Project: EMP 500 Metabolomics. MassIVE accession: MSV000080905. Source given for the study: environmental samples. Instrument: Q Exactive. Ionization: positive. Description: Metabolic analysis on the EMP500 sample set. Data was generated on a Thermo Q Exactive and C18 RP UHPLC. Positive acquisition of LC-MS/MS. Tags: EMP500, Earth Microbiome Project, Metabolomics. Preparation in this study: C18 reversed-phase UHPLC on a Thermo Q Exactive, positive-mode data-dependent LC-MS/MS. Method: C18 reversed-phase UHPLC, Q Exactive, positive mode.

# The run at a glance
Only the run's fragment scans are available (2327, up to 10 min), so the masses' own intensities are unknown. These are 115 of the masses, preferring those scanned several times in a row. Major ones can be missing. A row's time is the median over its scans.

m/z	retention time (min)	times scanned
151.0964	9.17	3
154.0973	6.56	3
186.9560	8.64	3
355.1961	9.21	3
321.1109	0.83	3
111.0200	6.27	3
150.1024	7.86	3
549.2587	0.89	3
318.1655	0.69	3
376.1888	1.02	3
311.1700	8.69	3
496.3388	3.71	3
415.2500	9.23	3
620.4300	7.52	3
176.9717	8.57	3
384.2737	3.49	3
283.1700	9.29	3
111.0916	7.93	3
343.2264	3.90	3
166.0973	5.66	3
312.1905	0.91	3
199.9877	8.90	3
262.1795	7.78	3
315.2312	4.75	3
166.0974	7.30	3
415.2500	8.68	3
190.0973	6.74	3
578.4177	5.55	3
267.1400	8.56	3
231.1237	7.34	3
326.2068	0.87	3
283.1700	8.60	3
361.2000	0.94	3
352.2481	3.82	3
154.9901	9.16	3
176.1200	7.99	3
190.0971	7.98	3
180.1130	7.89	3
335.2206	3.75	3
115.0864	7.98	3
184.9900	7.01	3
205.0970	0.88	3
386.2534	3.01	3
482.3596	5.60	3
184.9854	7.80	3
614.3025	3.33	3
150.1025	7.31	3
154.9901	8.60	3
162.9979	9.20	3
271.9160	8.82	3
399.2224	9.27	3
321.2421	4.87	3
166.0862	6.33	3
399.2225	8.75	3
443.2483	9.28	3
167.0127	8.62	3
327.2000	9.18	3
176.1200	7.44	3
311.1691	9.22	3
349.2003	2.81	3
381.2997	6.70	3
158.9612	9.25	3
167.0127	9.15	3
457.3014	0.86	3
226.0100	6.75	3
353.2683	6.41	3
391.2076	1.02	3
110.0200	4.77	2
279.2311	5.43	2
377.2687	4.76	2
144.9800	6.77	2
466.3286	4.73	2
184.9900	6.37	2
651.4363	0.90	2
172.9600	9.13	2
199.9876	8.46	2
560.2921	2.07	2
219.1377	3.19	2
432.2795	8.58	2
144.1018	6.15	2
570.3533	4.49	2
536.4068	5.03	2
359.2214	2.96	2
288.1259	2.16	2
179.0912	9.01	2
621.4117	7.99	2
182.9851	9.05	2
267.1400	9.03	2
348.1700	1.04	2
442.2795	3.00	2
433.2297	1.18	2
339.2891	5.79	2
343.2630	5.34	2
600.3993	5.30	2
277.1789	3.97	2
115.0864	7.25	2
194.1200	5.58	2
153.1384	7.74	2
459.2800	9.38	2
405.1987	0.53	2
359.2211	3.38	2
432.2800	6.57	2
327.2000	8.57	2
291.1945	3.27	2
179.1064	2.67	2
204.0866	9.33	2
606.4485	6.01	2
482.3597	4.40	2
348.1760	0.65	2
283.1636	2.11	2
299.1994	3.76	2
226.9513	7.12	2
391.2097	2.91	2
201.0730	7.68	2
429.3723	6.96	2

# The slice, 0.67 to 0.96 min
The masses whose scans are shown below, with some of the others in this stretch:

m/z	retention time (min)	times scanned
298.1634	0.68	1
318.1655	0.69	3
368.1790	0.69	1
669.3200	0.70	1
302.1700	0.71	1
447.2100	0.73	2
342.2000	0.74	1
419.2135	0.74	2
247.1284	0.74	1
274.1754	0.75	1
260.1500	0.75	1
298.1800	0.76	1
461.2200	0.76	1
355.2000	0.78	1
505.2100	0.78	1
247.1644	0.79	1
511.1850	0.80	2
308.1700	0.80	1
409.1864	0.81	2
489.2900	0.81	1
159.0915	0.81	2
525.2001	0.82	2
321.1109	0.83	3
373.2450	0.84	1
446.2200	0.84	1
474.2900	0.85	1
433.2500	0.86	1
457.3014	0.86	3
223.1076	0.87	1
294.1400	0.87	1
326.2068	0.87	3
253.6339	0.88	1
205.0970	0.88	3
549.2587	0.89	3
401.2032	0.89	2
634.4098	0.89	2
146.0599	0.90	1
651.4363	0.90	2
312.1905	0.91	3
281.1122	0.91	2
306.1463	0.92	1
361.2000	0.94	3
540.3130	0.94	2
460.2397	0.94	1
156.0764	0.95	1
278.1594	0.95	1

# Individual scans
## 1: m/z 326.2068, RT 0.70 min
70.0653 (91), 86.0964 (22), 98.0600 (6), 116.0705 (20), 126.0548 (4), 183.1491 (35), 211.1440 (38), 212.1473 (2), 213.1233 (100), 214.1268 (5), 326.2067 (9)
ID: [M+H]+ of C16H27N3O4; a weak lead is Ile-Pro-Pro, CCC(C)C(N)C(=O)N1CCCC1C(=O)N1CCCC1C(=O)O or something close to it. Confidence 0.57. Class: Polypeptides.
Peak formulas, by exact mass: 70.0653 C4H8N+; 86.0964 C5H12N+; 98.0600 C5H8NO+; 116.0705 C5H10NO2+; 126.0548 C6H8NO2+; 183.1491 C10H19N2O+ (C6H9NO3 lost); 211.1440 C11H19N2O2+ (C5H9NO2 lost); 213.1233 C10H17N2O3+ (C6H11NO lost); 326.2067 precursor

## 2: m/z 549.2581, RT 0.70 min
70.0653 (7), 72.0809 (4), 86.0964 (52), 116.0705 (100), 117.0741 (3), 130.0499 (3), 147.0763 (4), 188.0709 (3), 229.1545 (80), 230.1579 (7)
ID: Small ions: 116.0705 C5H10NO2+, 86.0964 C5H12N+, 70.0653 C4H8N+. Ranked ion formulas (unconfirmed): C31H37N2O7+, score 0.14.

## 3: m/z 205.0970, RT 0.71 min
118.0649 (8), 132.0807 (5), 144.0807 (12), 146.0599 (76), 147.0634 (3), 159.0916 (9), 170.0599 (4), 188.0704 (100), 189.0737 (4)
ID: [M+H]+, C11H12N2O2, NC(Cc1c[nH]c2ccccc12)C(=O)O, Tryptophan [level 2] The spectrum does not separate it from O=C(O)CNCc1c[nH]c2ccccc12. Compound class: Organoheterocyclic compounds / Indoles and derivatives.
Peak formulas, by exact mass: 118.0649 C8H8N+ (C3H5NO2 lost); 132.0807 C9H10N+ (C2H3NO2 lost); 144.0807 C10H10N+ (CH3NO2 lost); 146.0599 C9H8NO+ (C2H5NO lost); 159.0916 C10H11N2+ (CH2O2 lost); 170.0599 C11H8NO+ (H2O + NH3 lost); 188.0704 C11H10NO2+ (NH3 lost)

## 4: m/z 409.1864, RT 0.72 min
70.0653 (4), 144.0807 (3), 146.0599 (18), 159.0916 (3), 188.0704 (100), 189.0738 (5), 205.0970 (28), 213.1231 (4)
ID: Comes out with scan 3, and the two masses fit one molecule, C11H12N2O2, as [M+H]+ there and [2M+H]+ here. So this ion is probably C22H25N4O4+.
Peak formulas, by exact mass: 70.0653 C4H8N+; 146.0599 C9H8NO+; 188.0704 C11H10NO2+; 205.0970 C11H13N2O2+

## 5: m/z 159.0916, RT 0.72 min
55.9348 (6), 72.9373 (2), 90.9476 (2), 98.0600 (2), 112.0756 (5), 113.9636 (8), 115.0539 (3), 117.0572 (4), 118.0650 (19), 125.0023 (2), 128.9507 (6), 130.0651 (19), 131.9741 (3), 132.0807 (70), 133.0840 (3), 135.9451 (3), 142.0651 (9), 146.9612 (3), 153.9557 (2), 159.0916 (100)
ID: Ion formula C10H11N2+; adduct and structure open. This scan alone may not settle the call. Confidence 0.94.
Peak formulas, by exact mass: 118.0650 C8H8N+ (C2H3N lost); 130.0651 C9H8N+ (CH3N lost); 132.0807 C9H10N+ (HCN lost); 142.0651 C10H8N+ (NH3 lost); 159.0916 precursor

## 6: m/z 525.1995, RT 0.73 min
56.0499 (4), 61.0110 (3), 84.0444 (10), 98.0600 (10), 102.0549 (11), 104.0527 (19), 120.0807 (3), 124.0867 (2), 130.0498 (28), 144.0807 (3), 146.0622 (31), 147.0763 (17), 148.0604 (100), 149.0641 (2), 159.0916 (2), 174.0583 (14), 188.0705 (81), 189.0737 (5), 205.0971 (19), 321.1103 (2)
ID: Small ions: 147.0763 C5H11N2O3+, 130.0498 C5H8NO3+, 102.0549 C4H8NO2+, 84.0444 C4H6NO+.

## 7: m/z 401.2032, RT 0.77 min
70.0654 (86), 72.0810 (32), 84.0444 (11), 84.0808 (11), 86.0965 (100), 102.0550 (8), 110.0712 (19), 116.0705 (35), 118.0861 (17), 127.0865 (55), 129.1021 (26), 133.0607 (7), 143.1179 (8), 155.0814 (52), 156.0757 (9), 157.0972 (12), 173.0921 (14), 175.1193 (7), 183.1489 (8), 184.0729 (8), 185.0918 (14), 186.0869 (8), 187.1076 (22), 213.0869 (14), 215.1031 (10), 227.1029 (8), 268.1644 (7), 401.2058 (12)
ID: Likely formula C17H28N4O7 ([M+H]+, ion C17H29N4O7+). Confidence 0.96.
Peak formulas, by exact mass: 70.0654 C4H8N+; 72.0810 C4H10N+; 84.0444 C4H6NO+; 84.0808 C5H10N+; 86.0965 C5H12N+; 102.0550 C4H8NO2+; 110.0712 C5H8N3+; 116.0705 C5H10NO2+; 118.0861 C5H12NO2+; 127.0865 C6H11N2O+; 129.1021 C6H13N2O+; 133.0607 C4H9N2O3+; 143.1179 C7H15N2O+; 155.0814 C7H11N2O2+; 156.0757 C6H10N3O2+; 157.0972 C7H13N2O2+; 173.0921 C7H13N2O3+; 175.1193 C6H15N4O2+; 183.1489 C10H19N2O+; 185.0918 C8H13N2O3+; 186.0869 C7H12N3O3+; 187.1076 C8H15N2O3+; 213.0869 C9H13N2O4+ (C8H16N2O3 lost); 215.1031 C9H15N2O4+ (C8H14N2O3 lost); 227.1029 C10H15N2O4+ (C7H14N2O3 lost); 268.1644 C13H22N3O3+ (C4H7NO4 lost); 401.2058 precursor

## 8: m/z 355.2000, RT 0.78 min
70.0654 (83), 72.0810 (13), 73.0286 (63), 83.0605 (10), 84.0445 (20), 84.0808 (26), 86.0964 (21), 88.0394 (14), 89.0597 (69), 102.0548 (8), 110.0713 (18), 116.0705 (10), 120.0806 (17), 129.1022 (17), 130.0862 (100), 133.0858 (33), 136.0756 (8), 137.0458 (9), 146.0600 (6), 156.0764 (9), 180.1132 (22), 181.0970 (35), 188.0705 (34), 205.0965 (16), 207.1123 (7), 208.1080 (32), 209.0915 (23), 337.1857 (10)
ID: Small ions: 129.1022 C6H13N2O+, 120.0806 C8H10N+, 116.0705 C5H10NO2+, 102.0548 C4H8NO2+, 89.0597 C4H9O2+, 88.0394 C3H6NO2+, 86.0964 C5H12N+, 84.0808 C5H10N+, 84.0445 C4H6NO+, 83.0605 C4H7N2+, 73.0286 C3H5O2+, 72.0810 C4H10N+, 70.0654 C4H8N+.

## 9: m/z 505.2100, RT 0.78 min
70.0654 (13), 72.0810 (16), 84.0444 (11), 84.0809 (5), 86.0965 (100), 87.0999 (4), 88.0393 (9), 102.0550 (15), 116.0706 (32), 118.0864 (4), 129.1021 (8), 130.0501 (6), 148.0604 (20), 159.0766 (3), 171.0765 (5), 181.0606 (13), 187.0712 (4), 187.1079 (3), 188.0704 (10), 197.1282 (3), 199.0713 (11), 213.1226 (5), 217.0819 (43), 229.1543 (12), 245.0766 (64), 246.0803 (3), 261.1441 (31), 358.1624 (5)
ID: Likely formula C20H32N4O11 ([M+H]+, ion C20H33N4O11+). Confidence 0.96. Class: Polypeptides.
Structure candidates for C20H32N4O11 [M+H]+, most likely first: 16% CC(C)CC(NC(=O)C(CCC(=O)O)NC(=O)C(N)CC(=O)O)C(=O)NC(CCC(=O)O)C(=O)O (in silico); 3% CCC(C)C(NC(=O)C(CCC(=O)O)NC(=O)C(N)CC(=O)O)C(=O)NC(CCC(=O)O)C(=O)O (in silico); 81% not listed
Peak formulas, by exact mass: 70.0654 C4H8N+; 72.0810 C4H10N+; 84.0444 C4H6NO+; 84.0809 C5H10N+; 86.0965 C5H12N+; 88.0393 C3H6NO2+; 102.0550 C4H8NO2+; 116.0706 C5H10NO2+; 129.1021 C6H13N2O+; 130.0501 C5H8NO3+; 148.0604 C5H10NO4+; 171.0765 C7H11N2O3+; 181.0606 C8H9N2O3+; 187.0712 C7H11N2O4+; 188.0704 C11H10NO2+; 199.0713 C8H11N2O4+; 213.1226 C10H17N2O3+; 217.0819 C8H13N2O5+; 229.1543 C11H21N2O3+; 245.0766 C9H13N2O6+; 261.1441 C11H21N2O5+

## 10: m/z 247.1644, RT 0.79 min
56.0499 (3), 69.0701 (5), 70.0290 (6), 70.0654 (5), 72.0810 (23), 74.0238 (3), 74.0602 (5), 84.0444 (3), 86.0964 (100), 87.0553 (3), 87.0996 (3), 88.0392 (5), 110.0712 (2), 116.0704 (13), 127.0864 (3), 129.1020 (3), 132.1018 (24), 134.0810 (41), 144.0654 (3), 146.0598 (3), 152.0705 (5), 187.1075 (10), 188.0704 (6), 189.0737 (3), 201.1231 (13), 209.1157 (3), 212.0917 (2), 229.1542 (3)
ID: Likely formula C11H22N2O4 ([M+H]+, ion C11H23N2O4+). Confidence 0.96. Class: Carboxylic acids and derivatives.
Peak formulas, by exact mass: 69.0701 C5H9+ (C6H14N2O4 lost); 70.0290 C3H4NO+ (C8H19NO3 lost); 70.0654 C4H8N+ (C7H15NO4 lost); 72.0810 C4H10N+ (C7H13NO4 lost); 74.0602 C3H8NO+ (C8H15NO3 lost); 86.0964 C5H12N+ (C6H11NO4 lost); 88.0392 C3H6NO2+ (C8H17NO2 lost); 116.0704 C5H10NO2+ (C6H13NO2 lost); 132.1018 C6H14NO2+ (C5H9NO2 lost); 134.0810 C5H12NO3+ (C6H11NO lost); 152.0705 C8H10NO2+; 187.1075 C8H15N2O3+ (C3H8O lost); 201.1231 C9H17N2O3+ (C2H6O lost)

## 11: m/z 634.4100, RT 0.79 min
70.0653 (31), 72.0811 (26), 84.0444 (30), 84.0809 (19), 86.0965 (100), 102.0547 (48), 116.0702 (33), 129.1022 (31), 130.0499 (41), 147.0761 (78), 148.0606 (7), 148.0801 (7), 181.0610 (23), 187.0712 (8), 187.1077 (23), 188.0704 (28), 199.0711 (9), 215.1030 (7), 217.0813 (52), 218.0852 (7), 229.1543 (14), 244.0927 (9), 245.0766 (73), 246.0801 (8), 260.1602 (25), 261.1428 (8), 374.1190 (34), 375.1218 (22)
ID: Small ions: 147.0761 C5H11N2O3+, 130.0499 C5H8NO3+, 129.1022 C6H13N2O+, 116.0702 C5H10NO2+, 102.0547 C4H8NO2+, 86.0965 C5H12N+, 84.0809 C5H10N+, 84.0444 C4H6NO+, 72.0811 C4H10N+, 70.0653 C4H8N+.

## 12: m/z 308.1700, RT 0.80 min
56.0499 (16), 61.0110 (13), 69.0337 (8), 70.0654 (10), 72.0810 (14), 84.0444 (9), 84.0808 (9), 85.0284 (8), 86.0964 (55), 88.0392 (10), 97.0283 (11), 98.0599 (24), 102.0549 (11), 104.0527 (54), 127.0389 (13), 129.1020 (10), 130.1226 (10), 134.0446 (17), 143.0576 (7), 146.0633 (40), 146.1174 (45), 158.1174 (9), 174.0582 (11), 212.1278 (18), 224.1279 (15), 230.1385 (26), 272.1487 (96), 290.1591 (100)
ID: Likely formula C13H25NO7 ([M+H]+, ion C13H26NO7+). Confidence 0.88. Class: Carboxylic acids and derivatives.
Peak formulas, by exact mass: 56.0499 C3H6N+; 69.0337 C4H5O+; 70.0654 C4H8N+; 72.0810 C4H10N+; 84.0444 C4H6NO+; 84.0808 C5H10N+; 85.0284 C4H5O2+; 86.0964 C5H12N+; 88.0392 C3H6NO2+; 97.0283 C5H5O2+; 98.0599 C5H8NO+; 102.0549 C4H8NO2+; 127.0389 C6H7O3+; 130.1226 C7H16NO+ (C6H10O6 lost); 134.0446 C4H8NO4+ (C9H18O3 lost); 146.1174 C7H16NO2+ (C6H10O5 lost); 158.1174 C8H16NO2+ (C5H10O5 lost); 212.1278 C11H18NO3+; 224.1279 C12H18NO3+; 230.1385 C11H20NO4+ (C2H6O3 lost); 272.1487 C13H22NO5+ (2 H2O lost); 290.1591 C13H24NO6+ (H2O lost)

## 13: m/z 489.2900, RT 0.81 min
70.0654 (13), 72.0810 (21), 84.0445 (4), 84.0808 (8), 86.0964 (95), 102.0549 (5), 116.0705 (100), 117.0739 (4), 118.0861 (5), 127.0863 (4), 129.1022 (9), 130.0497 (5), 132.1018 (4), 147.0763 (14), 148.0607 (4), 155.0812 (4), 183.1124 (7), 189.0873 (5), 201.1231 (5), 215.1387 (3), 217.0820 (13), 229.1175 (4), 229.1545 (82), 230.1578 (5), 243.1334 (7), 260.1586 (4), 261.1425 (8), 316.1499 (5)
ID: Small ions: 147.0763 C5H11N2O3+, 130.0497 C5H8NO3+, 118.0861 C5H12NO2+, 116.0705 C5H10NO2+, 102.0549 C4H8NO2+, 86.0964 C5H12N+, 84.0808 C5H10N+, 72.0810 C4H10N+, 70.0654 C4H8N+. Ranked ion formulas (unconfirmed): C22H41N4O8+, score 0.10.

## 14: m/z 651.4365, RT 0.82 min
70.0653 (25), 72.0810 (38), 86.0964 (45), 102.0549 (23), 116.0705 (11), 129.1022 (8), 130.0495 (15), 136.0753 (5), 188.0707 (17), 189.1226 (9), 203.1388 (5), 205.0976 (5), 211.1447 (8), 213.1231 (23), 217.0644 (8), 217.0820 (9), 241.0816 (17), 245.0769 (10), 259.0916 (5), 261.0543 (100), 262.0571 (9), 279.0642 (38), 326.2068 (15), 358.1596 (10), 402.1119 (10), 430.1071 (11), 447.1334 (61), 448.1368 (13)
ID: Small ions: 130.0495 C5H8NO3+, 129.1022 C6H13N2O+, 116.0705 C5H10NO2+, 102.0549 C4H8NO2+, 86.0964 C5H12N+, 72.0810 C4H10N+, 70.0653 C4H8N+.

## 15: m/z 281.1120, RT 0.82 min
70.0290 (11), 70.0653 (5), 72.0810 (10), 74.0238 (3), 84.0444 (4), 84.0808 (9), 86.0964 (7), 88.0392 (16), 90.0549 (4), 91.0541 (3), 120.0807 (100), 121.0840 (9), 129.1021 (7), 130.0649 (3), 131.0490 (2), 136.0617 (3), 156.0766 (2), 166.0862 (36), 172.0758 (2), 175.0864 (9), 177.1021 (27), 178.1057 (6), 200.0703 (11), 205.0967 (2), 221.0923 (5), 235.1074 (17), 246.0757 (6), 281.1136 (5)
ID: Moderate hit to Asp-Phe, NC(CC(=O)O)C(O)=NC(Cc1ccccc1)C(=O)O; C13H16N2O5 as [M+H]+. The formula is firmer than the structure. Belongs to Organic acids and derivatives > Carboxylic acids and derivatives.
Peak formulas, by exact mass: 70.0290 C3H4NO+; 88.0392 C3H6NO2+ (C10H11NO3 lost); 91.0541 C7H7+ (C6H10N2O5 lost); 120.0807 C8H10N+ (C5H7NO5 lost); 130.0649 C9H8N+ (C4H9NO5 lost); 131.0490 C9H7O+ (C4H10N2O4 lost); 166.0862 C9H12NO2+ (C4H5NO3 lost); 172.0758 C11H10NO+ (C2H7NO4 lost); 175.0864 C10H11N2O+ (C3H6O4 lost); 200.0703 C12H10NO2+; 221.0923 C11H13N2O3+ (C2H4O2 lost); 235.1074 C12H15N2O3+ (CH2O2 lost); 246.0757 C13H12NO4+ (H2O + NH3 lost); 281.1136 precursor

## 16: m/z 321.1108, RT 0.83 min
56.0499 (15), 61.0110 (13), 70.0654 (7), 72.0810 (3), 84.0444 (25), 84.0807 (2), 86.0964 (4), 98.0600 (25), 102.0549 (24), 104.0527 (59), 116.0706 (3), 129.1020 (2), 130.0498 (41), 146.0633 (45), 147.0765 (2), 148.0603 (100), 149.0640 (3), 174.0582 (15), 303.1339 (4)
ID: Likely formula C12H20N2O6S ([M+H]+, ion C12H21N2O6S+). Confidence 0.99. Class: Carboxylic acids and derivatives.
Structure candidates for C12H20N2O6S [M+H]+, most likely first: 23% CSCCC(NC(C)=O)C(=O)NC(CCC(=O)O)C(=O)O (in silico); 77% not listed
Peak formulas, by exact mass: 56.0499 C3H6N+; 61.0110 C2H5S+; 70.0654 C4H8N+; 84.0444 C4H6NO+; 98.0600 C5H8NO+; 102.0549 C4H8NO2+; 104.0527 C4H10NS+; 130.0498 C5H8NO3+ (C7H13NO3S lost); 146.0633 C6H12NOS+ (C6H9NO5 lost); 148.0603 C5H10NO4+ (C7H11NO2S lost); 174.0582 C7H12NO2S+ (C5H9NO4 lost)

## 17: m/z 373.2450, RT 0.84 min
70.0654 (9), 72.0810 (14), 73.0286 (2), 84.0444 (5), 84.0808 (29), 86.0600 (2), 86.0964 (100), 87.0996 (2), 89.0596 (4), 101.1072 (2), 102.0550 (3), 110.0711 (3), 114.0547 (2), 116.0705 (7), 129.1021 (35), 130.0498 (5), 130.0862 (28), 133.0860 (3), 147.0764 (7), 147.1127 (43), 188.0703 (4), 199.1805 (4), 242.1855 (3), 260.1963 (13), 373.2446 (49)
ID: Level 3: related to the [M+H]+ ion of leucylvalyllysine, CC(C)CC(N)C(=O)NC(C(=O)NC(CCCCN)C(=O)O)C(C)C, with +O -H2 (+13.9793 Da). Formula C17H32N4O5, [M+H]+. The scaffold is a hypothesis.
Peak formulas, by exact mass: 70.0654 C4H8N+; 72.0810 C4H10N+; 84.0444 C4H6NO+; 84.0808 C5H10N+; 86.0600 C4H8NO+; 86.0964 C5H12N+; 102.0550 C4H8NO2+; 110.0711 C5H8N3+; 116.0705 C5H10NO2+; 129.1021 C6H13N2O+; 130.0498 C5H8NO3+; 130.0862 C6H12NO2+; 147.0764 C5H11N2O3+; 147.1127 C6H15N2O2+; 260.1963 C12H26N3O3+ (C5H7NO2 lost); 373.2446 precursor

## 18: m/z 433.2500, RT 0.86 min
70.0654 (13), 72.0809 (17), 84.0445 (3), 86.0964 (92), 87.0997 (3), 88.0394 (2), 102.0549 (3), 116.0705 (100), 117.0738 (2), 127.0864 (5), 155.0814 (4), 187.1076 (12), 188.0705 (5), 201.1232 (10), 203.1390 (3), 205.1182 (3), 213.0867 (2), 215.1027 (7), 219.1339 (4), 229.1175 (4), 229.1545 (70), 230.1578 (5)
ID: Small ions: 116.0705 C5H10NO2+, 86.0964 C5H12N+, 72.0809 C4H10N+, 70.0654 C4H8N+.

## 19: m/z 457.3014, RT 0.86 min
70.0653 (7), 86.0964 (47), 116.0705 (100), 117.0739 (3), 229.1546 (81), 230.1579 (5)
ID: Ion formula C22H41N4O6+; adduct and structure open. Confidence 0.99. Class: Carboxylic acids and derivatives.
Peak formulas, by exact mass: 70.0653 C4H8N+; 86.0964 C5H12N+; 116.0705 C5H10NO2+; 229.1546 C11H21N2O3+

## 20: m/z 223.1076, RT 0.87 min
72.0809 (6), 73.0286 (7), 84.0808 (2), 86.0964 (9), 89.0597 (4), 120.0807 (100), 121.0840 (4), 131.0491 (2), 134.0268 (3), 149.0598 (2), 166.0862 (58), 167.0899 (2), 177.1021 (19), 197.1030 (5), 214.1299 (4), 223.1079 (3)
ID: Level 2: Glycyl-L-phenylalanine | C11H14N2O3 | [M+H]+ | NCC(=O)NC(Cc1ccccc1)C(=O)O. Compound class: Organic acids and derivatives / Carboxylic acids and derivatives.
Peak formulas, by exact mass: 120.0807 C8H10N+ phenylalanine immonium; 131.0491 C9H7O+ (C2H8N2O2 lost); 149.0598 C9H9O2+ (C2H6N2O lost); 166.0862 C9H12NO2+ (C2H3NO lost); 177.1021 C10H13N2O+ (CH2O2 lost); 223.1079 precursor

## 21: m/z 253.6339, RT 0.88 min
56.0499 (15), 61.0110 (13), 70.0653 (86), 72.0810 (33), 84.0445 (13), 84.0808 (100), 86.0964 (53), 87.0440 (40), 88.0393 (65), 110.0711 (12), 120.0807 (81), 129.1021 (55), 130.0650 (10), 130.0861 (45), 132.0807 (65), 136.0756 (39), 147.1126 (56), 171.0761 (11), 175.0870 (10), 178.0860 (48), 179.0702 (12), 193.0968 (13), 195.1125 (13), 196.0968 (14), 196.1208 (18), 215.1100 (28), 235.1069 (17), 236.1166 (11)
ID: Not annotated.

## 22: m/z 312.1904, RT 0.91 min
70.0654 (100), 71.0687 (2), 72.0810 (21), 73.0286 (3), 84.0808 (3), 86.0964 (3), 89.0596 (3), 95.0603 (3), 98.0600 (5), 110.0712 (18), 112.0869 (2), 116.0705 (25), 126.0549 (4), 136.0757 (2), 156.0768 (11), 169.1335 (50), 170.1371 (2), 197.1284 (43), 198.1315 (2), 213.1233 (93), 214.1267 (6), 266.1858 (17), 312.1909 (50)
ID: [M+H]+ of Val-pro-pro (C15H25N3O4); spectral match. CC(C)C(N)C(=O)N1CCCC1C(=O)N1CCCC1C(=O)O. (Organic Polymers > Polypeptides).
Peak formulas, by exact mass: 70.0654 C4H8N+ pyrrolinium (proline/pyrrolidine immonium); 72.0810 C4H10N+ valine immonium; 116.0705 C5H10NO2+ (C10H16N2O2 lost); 169.1335 C9H17N2O+ (C6H9NO3 lost); 197.1284 C10H17N2O2+ (C5H9NO2 lost); 213.1233 C10H17N2O3+ (C5H9NO lost); 312.1909 precursor

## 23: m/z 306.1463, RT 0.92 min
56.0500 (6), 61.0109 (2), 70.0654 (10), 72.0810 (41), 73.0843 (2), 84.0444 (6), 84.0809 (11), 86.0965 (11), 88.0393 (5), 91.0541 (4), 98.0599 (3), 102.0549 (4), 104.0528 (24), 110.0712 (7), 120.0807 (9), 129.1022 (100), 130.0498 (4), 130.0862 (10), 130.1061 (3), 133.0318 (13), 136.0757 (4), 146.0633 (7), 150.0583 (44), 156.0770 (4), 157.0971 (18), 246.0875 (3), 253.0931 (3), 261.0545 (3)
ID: Likely formula C12H23N3O4S ([M+H]+, ion C12H24N3O4S+). Confidence 0.97. Class: Carboxylic acids and derivatives.
Structure candidates for C12H23N3O4S [M+H]+, most likely first: 23% Val-Gly-Met, CSCCC(NC(=O)CNC(=O)C(N)C(C)C)C(=O)O; 10% Gly-Val-Met, CSCCC(NC(=O)C(NC(=O)CN)C(C)C)C(=O)O; 67% not listed
Peak formulas, by exact mass: 56.0500 C3H6N+; 70.0654 C4H8N+; 72.0810 C4H10N+; 84.0444 C4H6NO+; 84.0809 C5H10N+; 86.0965 C5H12N+; 88.0393 C3H6NO2+; 91.0541 C7H7+; 104.0528 C4H10NS+; 110.0712 C5H8N3+ (C7H16O4S lost); 120.0807 C8H10N+; 129.1022 C6H13N2O+ (C6H11NO3S lost); 130.0862 C6H12NO2+ (C6H12N2O2S lost); 133.0318 C5H9O2S+ (C7H15N3O2 lost); 146.0633 C6H12NOS+ (C6H12N2O3 lost); 150.0583 C5H12NO2S+ (C7H12N2O2 lost); 157.0971 C7H13N2O2+ (C5H11NO2S lost)

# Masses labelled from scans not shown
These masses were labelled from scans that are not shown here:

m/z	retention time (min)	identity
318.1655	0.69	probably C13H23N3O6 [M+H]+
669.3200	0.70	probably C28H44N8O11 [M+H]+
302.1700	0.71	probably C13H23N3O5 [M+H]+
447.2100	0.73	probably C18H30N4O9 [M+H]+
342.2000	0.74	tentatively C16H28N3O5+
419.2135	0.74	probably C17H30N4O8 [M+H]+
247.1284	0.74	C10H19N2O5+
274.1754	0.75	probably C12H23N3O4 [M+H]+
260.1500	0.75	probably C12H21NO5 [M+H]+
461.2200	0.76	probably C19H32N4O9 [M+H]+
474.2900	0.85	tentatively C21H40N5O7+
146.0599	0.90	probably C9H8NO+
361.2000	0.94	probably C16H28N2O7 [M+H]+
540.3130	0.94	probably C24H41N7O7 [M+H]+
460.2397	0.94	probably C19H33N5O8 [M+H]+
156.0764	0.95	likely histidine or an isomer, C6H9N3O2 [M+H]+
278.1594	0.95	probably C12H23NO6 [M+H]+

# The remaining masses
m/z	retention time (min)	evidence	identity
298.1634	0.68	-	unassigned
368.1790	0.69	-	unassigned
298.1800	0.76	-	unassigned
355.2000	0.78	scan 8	unassigned
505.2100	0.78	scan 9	probably C20H32N4O11 [M+H]+
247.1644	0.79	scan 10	probably C11H22N2O4 [M+H]+
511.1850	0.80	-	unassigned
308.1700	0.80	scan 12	probably C13H25NO7 [M+H]+
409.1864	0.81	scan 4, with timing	probably [2M+H]+ of the molecule that gives 205.0970 (putatively Tryptophan or an isomer)
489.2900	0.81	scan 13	unassigned
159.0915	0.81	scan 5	probably C10H11N2+
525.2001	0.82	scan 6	unassigned
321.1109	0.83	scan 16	probably C12H20N2O6S [M+H]+
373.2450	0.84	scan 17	probably C17H32N4O5 [M+H]+
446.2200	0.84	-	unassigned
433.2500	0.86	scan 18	unassigned
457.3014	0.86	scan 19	C22H41N4O6+
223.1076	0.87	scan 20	putatively Glycyl-L-phenylalanine, C11H14N2O3 [M+H]+
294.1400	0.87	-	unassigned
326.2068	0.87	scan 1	tentatively Ile-Pro-Pro or an isomer, C16H27N3O4 [M+H]+
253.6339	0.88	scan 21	unassigned
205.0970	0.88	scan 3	putatively Tryptophan or an isomer, C11H12N2O2 [M+H]+
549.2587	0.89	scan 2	unassigned
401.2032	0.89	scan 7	probably C17H28N4O7 [M+H]+
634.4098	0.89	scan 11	unassigned
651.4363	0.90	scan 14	unassigned
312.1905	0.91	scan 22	putatively Val-pro-pro, C15H25N3O4 [M+H]+
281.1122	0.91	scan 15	tentatively Asp-Phe or an isomer, C13H16N2O5 [M+H]+
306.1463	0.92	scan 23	probably C12H23N3O4S [M+H]+

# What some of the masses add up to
- At 0.88 min, 2 masses probably come from one molecule, putatively Tryptophan or an isomer (C11H12N2O2): 205.0970 [M+H]+ and 409.1864 [2M+H]+.